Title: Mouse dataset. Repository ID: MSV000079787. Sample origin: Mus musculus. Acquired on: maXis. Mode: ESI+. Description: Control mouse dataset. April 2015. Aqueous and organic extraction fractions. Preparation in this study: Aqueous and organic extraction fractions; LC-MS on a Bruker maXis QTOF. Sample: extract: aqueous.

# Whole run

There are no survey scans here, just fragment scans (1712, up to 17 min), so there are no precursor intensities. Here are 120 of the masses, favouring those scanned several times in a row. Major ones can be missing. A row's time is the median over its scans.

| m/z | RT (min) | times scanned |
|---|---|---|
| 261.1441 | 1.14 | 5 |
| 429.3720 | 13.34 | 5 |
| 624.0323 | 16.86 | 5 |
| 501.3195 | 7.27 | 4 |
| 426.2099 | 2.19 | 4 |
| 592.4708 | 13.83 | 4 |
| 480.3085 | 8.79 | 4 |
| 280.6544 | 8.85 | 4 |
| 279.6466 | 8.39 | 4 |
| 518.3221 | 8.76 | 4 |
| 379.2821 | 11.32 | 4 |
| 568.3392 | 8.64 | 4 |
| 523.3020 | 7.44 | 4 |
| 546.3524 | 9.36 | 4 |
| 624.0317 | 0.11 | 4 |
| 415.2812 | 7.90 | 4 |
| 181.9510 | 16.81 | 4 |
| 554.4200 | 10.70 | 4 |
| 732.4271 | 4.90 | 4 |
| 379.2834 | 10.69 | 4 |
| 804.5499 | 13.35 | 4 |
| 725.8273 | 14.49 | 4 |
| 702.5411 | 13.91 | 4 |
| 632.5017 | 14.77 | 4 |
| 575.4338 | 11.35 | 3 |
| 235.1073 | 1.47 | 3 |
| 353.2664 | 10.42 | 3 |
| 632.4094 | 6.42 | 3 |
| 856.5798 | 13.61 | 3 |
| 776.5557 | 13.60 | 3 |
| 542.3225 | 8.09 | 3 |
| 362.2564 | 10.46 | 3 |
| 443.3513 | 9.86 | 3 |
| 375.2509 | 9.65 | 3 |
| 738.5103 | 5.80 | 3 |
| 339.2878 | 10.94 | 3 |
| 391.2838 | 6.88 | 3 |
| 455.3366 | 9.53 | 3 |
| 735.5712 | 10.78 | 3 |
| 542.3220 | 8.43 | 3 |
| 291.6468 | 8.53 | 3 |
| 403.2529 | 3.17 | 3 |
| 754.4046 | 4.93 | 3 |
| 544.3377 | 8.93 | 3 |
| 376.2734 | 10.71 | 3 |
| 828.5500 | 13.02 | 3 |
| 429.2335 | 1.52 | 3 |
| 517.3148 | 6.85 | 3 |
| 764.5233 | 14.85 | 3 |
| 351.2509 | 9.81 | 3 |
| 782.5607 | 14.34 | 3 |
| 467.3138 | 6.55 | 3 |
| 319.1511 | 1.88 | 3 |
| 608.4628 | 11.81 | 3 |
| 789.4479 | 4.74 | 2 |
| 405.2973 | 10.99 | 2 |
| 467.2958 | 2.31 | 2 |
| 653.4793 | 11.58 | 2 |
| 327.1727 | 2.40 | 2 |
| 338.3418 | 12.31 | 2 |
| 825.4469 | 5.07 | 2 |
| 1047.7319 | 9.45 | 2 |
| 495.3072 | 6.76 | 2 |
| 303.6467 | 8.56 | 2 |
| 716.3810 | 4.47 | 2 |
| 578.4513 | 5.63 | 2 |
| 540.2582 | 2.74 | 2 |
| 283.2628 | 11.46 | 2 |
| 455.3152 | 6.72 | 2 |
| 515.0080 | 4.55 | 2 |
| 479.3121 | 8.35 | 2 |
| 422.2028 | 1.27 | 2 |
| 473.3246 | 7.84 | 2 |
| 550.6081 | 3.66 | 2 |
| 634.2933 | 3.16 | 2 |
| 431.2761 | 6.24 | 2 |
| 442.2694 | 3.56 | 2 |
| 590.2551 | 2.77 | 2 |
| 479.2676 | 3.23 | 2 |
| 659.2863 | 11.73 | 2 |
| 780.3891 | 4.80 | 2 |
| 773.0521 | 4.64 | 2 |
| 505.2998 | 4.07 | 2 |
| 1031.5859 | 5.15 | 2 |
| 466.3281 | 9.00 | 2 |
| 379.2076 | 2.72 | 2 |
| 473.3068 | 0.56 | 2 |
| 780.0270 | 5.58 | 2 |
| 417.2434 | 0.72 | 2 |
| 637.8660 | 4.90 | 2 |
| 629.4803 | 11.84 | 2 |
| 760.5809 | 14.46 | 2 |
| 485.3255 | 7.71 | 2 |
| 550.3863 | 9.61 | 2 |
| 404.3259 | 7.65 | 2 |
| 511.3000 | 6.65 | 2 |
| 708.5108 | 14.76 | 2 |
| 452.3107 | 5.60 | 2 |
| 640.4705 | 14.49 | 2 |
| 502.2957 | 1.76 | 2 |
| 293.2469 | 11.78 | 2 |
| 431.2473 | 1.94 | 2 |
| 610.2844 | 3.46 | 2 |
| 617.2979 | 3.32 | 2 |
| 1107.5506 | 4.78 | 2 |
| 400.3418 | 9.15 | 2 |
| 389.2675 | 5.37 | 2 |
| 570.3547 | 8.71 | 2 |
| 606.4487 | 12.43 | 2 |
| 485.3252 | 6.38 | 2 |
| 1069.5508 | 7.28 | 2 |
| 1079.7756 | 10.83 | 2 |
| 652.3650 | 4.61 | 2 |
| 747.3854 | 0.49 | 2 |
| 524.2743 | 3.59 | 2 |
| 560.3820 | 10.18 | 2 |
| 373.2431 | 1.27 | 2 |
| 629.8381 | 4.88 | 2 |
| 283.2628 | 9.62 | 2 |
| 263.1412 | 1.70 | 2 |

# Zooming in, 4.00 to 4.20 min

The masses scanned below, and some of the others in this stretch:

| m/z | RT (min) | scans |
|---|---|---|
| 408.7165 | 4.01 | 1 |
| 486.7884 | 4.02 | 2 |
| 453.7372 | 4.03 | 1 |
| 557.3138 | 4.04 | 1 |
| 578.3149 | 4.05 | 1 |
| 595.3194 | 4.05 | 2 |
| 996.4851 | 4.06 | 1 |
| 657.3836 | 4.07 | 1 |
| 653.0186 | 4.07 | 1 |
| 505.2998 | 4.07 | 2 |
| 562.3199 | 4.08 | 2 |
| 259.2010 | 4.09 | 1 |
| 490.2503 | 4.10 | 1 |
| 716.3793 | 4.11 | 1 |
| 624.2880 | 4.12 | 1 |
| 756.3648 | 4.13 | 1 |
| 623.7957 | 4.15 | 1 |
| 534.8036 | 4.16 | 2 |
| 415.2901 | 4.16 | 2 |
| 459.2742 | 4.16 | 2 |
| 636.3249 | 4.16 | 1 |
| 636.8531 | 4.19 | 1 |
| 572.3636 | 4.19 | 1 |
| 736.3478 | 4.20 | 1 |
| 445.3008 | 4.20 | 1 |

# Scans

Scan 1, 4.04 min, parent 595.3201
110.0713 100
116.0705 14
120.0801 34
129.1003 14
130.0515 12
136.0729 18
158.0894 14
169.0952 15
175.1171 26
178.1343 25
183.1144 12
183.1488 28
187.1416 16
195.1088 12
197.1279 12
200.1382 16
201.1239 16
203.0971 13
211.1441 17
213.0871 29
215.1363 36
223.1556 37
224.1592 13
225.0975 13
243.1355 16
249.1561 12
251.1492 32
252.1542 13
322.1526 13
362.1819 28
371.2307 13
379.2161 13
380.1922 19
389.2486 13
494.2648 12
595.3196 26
Low-mass fragments fit 120.0801 C8H10N+, 116.0705 C5H10NO2+.

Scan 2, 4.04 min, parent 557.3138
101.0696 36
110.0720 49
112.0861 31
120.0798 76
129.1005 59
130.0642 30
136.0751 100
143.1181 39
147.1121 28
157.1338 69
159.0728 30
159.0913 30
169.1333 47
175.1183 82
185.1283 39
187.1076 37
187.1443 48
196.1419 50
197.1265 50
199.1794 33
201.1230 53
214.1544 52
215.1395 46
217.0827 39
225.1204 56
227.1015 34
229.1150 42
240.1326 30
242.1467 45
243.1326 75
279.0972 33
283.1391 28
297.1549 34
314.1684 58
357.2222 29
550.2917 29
Low-mass fragments fit 159.0913 C10H11N2+, 147.1121 C6H15N2O2+.

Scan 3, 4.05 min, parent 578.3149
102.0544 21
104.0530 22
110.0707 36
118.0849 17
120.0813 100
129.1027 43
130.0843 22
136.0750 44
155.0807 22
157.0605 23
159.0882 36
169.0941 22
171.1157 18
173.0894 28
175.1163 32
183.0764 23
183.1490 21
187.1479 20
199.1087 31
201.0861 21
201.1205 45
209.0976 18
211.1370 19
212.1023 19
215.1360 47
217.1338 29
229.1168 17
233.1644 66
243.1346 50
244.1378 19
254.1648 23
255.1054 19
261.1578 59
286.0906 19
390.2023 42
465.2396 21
Ion C28H44N5O8+, likely [M+H]+ of C28H43N5O8; structure open. A better scan would help confirm this.
Structure candidates for C28H43N5O8 [M+H]+, most likely first:
  CCC(C)C(NC(=O)C(N)Cc1ccccc1)C(=O)NC(CCC(=O)O)C(=O)NC(C)C(=O)NC(C(=O)O)C(C)C (in silico) 6%
  CC(C)CC(NC(=O)C(N)Cc1ccccc1)C(=O)NC(CCC(=O)O)C(=O)NC(C)C(=O)NC(C(=O)O)C(C)C (in silico) 4%
  something else 90%
Annotated peaks:
  m/z 102.0544 C4H8NO2+
  m/z 110.0707 C5H8N3+
  m/z 120.0813 C8H10N+
  m/z 129.1027 C6H13N2O+
  m/z 136.0750 C8H10NO+
  m/z 155.0807 C7H11N2O2+
  m/z 157.0605 C6H9N2O3+
  m/z 159.0882 C5H11N4O2+
  m/z 171.1157 C13H15+
  m/z 183.0764 C8H11N2O3+
  m/z 183.1490 C10H19N2O+
  m/z 187.1479 C14H19+
  m/z 199.1087 C9H15N2O3+
  m/z 201.0861 C8H13N2O4+
  m/z 212.1023 C9H14N3O3+
  m/z 217.1338 C13H17N2O+
  m/z 233.1644 C14H21N2O+
  m/z 243.1346 C11H19N2O4+
  m/z 254.1648 C16H20N3+
  m/z 390.2023 C20H28N3O5+
  m/z 465.2396 C27H33N2O5+

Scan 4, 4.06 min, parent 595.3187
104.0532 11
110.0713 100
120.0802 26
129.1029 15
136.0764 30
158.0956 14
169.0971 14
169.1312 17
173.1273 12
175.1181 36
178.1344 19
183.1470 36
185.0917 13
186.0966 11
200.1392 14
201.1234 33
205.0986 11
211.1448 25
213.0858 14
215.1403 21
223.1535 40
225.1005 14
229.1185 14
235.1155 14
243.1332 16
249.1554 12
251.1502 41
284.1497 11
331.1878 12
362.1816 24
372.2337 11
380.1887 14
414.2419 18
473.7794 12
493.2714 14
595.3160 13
Low-mass fragments fit 136.0764 C8H10NO+, 129.1029 C6H13N2O+, 120.0802 C8H10N+.

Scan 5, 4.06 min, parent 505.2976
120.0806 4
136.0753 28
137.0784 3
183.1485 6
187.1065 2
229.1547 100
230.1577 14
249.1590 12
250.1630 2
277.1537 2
Tentatively CCC(C)C(NC(=O)C1CCCN1C(=O)C(NC(=O)C(N)Cc1ccc(O)cc1)C(C)CC)C(=O)O or a related isomer (C26H40N4O6, [M+H]+). Likely class: Polypeptides.
Structure candidates for C26H40N4O6 [M+H]+, most likely first:
  CCC(C)C(NC(=O)C1CCCN1C(=O)C(NC(=O)C(N)Cc1ccc(O)cc1)C(C)CC)C(=O)O 38%
  CCC(C)C(NC(=O)C1CCCN1C(=O)C(CC(C)C)NC(=O)C(N)Cc1ccc(O)cc1)C(=O)O (in silico) 3%
  CCC(C)C(NC(=O)C(N)Cc1ccc(O)cc1)C(=O)N1CCCC1C(=O)NC(CC(C)C)C(=O)O (in silico) 3%
  something else 56%
Annotated peaks:
  m/z 120.0806 C8H10N+
  m/z 136.0753 C8H10NO+
  m/z 183.1485 C10H19N2O+
  m/z 229.1547 C11H21N2O3+
  m/z 249.1590 C14H21N2O2+

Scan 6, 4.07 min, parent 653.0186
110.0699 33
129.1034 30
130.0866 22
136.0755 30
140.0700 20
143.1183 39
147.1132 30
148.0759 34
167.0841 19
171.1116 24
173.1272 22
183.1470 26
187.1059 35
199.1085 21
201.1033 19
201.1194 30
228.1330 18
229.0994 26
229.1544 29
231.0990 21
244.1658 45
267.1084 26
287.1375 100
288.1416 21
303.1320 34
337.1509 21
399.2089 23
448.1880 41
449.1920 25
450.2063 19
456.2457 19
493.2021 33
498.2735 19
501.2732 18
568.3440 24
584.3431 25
Low-mass fragments fit 143.1183 C7H15N2O+.

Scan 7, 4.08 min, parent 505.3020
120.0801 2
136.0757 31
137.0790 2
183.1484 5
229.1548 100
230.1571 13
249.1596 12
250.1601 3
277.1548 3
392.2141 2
Tentatively CCC(C)C(NC(=O)C1CCCN1C(=O)C(NC(=O)C(N)Cc1ccc(O)cc1)C(C)CC)C(=O)O or a related isomer (C26H40N4O6, [M+H]+). Likely class: Polypeptides.
Structure candidates for C26H40N4O6 [M+H]+, most likely first:
  CCC(C)C(NC(=O)C1CCCN1C(=O)C(NC(=O)C(N)Cc1ccc(O)cc1)C(C)CC)C(=O)O 38%
  CCC(C)C(NC(=O)C1CCCN1C(=O)C(CC(C)C)NC(=O)C(N)Cc1ccc(O)cc1)C(=O)O (in silico) 3%
  CCC(C)C(NC(=O)C(N)Cc1ccc(O)cc1)C(=O)N1CCCC1C(=O)NC(CC(C)C)C(=O)O (in silico) 3%
  something else 56%
Annotated peaks:
  m/z 136.0757 C8H10NO+
  m/z 183.1484 C10H19N2O+
  m/z 229.1548 C11H21N2O3+
  m/z 249.1596 C14H21N2O2+

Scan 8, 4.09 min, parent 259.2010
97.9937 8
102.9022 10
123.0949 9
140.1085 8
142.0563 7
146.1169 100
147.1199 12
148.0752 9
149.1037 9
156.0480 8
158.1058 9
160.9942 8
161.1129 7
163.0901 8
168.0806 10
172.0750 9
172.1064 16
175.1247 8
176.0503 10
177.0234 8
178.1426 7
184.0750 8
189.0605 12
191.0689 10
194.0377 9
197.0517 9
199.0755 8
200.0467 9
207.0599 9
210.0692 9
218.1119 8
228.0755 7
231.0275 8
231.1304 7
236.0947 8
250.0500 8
Ion formula probably C13H27N2O3+. Likely class: Carboxylic acids and derivatives.
Annotated peaks:
  m/z 146.1169 C7H16NO2+
  m/z 178.1426 C8H20NO3+ (loss of C5H7N)

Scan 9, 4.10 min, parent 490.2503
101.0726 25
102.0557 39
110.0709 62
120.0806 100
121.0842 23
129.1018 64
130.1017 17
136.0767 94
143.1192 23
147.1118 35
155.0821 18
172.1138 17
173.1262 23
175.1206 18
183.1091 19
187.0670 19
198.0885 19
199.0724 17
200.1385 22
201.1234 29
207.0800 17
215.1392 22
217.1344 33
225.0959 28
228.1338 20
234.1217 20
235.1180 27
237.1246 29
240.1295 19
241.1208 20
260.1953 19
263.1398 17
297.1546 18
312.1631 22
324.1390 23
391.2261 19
Low-mass fragments fit 147.1118 C6H15N2O2+, 136.0767 C8H10NO+, 120.0806 C8H10N+, 102.0557 C4H8NO2+.

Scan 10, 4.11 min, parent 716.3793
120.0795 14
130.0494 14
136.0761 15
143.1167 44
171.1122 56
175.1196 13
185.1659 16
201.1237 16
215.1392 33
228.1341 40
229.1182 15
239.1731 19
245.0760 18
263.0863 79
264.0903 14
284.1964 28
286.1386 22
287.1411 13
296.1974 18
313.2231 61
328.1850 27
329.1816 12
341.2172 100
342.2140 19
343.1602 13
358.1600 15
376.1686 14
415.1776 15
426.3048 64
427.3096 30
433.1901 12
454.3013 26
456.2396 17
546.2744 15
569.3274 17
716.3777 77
Low-mass fragments fit 136.0761 C8H10NO+, 130.0494 C5H8NO3+.

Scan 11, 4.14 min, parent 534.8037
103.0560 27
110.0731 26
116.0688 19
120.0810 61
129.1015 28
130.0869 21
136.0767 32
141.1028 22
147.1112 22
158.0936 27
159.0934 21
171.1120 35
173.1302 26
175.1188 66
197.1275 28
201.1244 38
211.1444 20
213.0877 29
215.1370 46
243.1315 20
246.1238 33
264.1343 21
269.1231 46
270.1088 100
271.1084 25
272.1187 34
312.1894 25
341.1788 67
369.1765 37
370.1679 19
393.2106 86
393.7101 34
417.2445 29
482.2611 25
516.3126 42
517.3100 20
Low-mass fragments fit 141.1028 C7H13N2O+, 136.0767 C8H10NO+, 130.0869 C6H12NO2+, 120.0810 C8H10N+.

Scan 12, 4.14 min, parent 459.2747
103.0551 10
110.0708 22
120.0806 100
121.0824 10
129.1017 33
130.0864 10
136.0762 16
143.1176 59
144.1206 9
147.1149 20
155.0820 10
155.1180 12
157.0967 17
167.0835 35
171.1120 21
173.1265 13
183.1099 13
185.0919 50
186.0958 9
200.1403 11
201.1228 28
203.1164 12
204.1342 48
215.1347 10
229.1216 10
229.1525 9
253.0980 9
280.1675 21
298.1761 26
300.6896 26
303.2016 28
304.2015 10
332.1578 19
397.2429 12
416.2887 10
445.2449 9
Low-mass fragments fit 136.0762 C8H10NO+, 120.0806 C8H10N+, 103.0551 C8H7+.

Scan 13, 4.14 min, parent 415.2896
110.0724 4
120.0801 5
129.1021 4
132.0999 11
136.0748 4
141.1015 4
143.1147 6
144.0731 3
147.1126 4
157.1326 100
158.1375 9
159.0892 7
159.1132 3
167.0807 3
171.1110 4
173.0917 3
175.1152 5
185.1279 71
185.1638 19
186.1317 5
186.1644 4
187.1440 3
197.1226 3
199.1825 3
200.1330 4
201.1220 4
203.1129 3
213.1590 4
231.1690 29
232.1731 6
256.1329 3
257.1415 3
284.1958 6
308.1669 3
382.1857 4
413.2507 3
Ion C20H39N4O5+, likely [M+H]+ of C20H38N4O5; structure open. Likely class: Polypeptides.
Annotated peaks:
  m/z 120.0801 C8H10N+
  m/z 136.0748 C8H10NO+
  m/z 141.1015 C7H13N2O+
  m/z 157.1326 C8H17N2O+
  m/z 185.1279 C9H17N2O2+
  m/z 185.1638 C10H21N2O+
  m/z 213.1590 C11H21N2O2+
  m/z 231.1690 C11H23N2O3+
  m/z 284.1958 C14H26N3O3+

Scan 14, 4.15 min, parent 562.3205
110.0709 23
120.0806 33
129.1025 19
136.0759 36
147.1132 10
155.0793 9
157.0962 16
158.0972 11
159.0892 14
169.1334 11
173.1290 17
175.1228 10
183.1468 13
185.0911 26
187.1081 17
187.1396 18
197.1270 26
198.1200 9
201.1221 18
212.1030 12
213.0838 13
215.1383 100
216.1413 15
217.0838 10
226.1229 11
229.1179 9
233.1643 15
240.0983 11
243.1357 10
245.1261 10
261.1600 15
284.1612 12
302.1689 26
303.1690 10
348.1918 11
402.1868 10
Low-mass fragments fit 158.0972 C11H12N+, 120.0806 C8H10N+.

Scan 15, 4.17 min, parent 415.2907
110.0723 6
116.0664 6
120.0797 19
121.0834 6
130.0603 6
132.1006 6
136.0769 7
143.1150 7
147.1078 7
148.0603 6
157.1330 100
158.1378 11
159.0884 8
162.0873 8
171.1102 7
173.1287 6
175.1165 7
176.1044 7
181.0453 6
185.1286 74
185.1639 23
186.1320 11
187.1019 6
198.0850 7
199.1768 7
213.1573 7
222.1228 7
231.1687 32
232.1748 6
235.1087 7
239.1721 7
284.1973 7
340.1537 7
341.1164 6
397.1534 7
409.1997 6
Ion C20H39N4O5+, likely [M+H]+ of C20H38N4O5; structure open. Likely class: Polypeptides.
Annotated peaks:
  m/z 120.0797 C8H10N+
  m/z 130.0603 C4H8N3O2+
  m/z 148.0603 C5H10NO4+
  m/z 157.1330 C8H17N2O+
  m/z 159.0884 C5H11N4O2+
  m/z 162.0873 C5H12N3O3+
  m/z 173.1287 C8H17N2O2+
  m/z 185.1286 C9H17N2O2+
  m/z 185.1639 C10H21N2O+
  m/z 222.1228 C11H16N3O2+
  m/z 231.1687 C11H23N2O3+
  m/z 239.1721 C8H23N4O4+
  m/z 284.1973 C14H26N3O3+

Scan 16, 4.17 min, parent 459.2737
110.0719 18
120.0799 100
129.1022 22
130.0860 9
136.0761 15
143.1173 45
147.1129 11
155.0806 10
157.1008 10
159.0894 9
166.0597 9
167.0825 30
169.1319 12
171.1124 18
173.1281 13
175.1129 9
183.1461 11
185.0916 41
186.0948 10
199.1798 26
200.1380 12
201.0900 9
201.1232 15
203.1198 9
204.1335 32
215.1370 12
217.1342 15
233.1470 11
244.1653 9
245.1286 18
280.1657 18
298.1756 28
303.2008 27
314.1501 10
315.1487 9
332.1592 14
Low-mass fragments fit 157.1008 C12H13+, 136.0761 C8H10NO+.

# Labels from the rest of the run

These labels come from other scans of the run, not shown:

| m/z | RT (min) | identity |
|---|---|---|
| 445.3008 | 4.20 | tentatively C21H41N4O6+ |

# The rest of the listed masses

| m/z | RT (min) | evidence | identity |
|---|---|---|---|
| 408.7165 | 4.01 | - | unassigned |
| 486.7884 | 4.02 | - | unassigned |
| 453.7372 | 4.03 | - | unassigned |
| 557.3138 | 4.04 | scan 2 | unassigned |
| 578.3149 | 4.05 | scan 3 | probably C28H43N5O8 [M+H]+ |
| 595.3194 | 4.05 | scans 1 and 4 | unassigned |
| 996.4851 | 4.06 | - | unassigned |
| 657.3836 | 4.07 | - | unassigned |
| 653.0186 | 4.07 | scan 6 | unassigned |
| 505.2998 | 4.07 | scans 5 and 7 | tentatively CCC(C)C(NC(=O)C1CCCN1C(=O)C(NC(=O)C(N)Cc1ccc(O)cc1)C(C)CC)C(=O)O or an isomer, C26H40N4O6 [M+H]+ |
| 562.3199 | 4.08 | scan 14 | unassigned |
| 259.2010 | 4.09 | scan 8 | tentatively C13H27N2O3+ |
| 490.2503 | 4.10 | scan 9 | unassigned |
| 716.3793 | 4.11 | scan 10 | unassigned |
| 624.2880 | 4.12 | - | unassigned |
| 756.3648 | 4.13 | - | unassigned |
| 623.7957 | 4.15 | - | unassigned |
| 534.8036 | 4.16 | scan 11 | unassigned |
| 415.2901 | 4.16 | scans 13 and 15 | probably C20H38N4O5 [M+H]+ |
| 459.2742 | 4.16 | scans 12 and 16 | unassigned |
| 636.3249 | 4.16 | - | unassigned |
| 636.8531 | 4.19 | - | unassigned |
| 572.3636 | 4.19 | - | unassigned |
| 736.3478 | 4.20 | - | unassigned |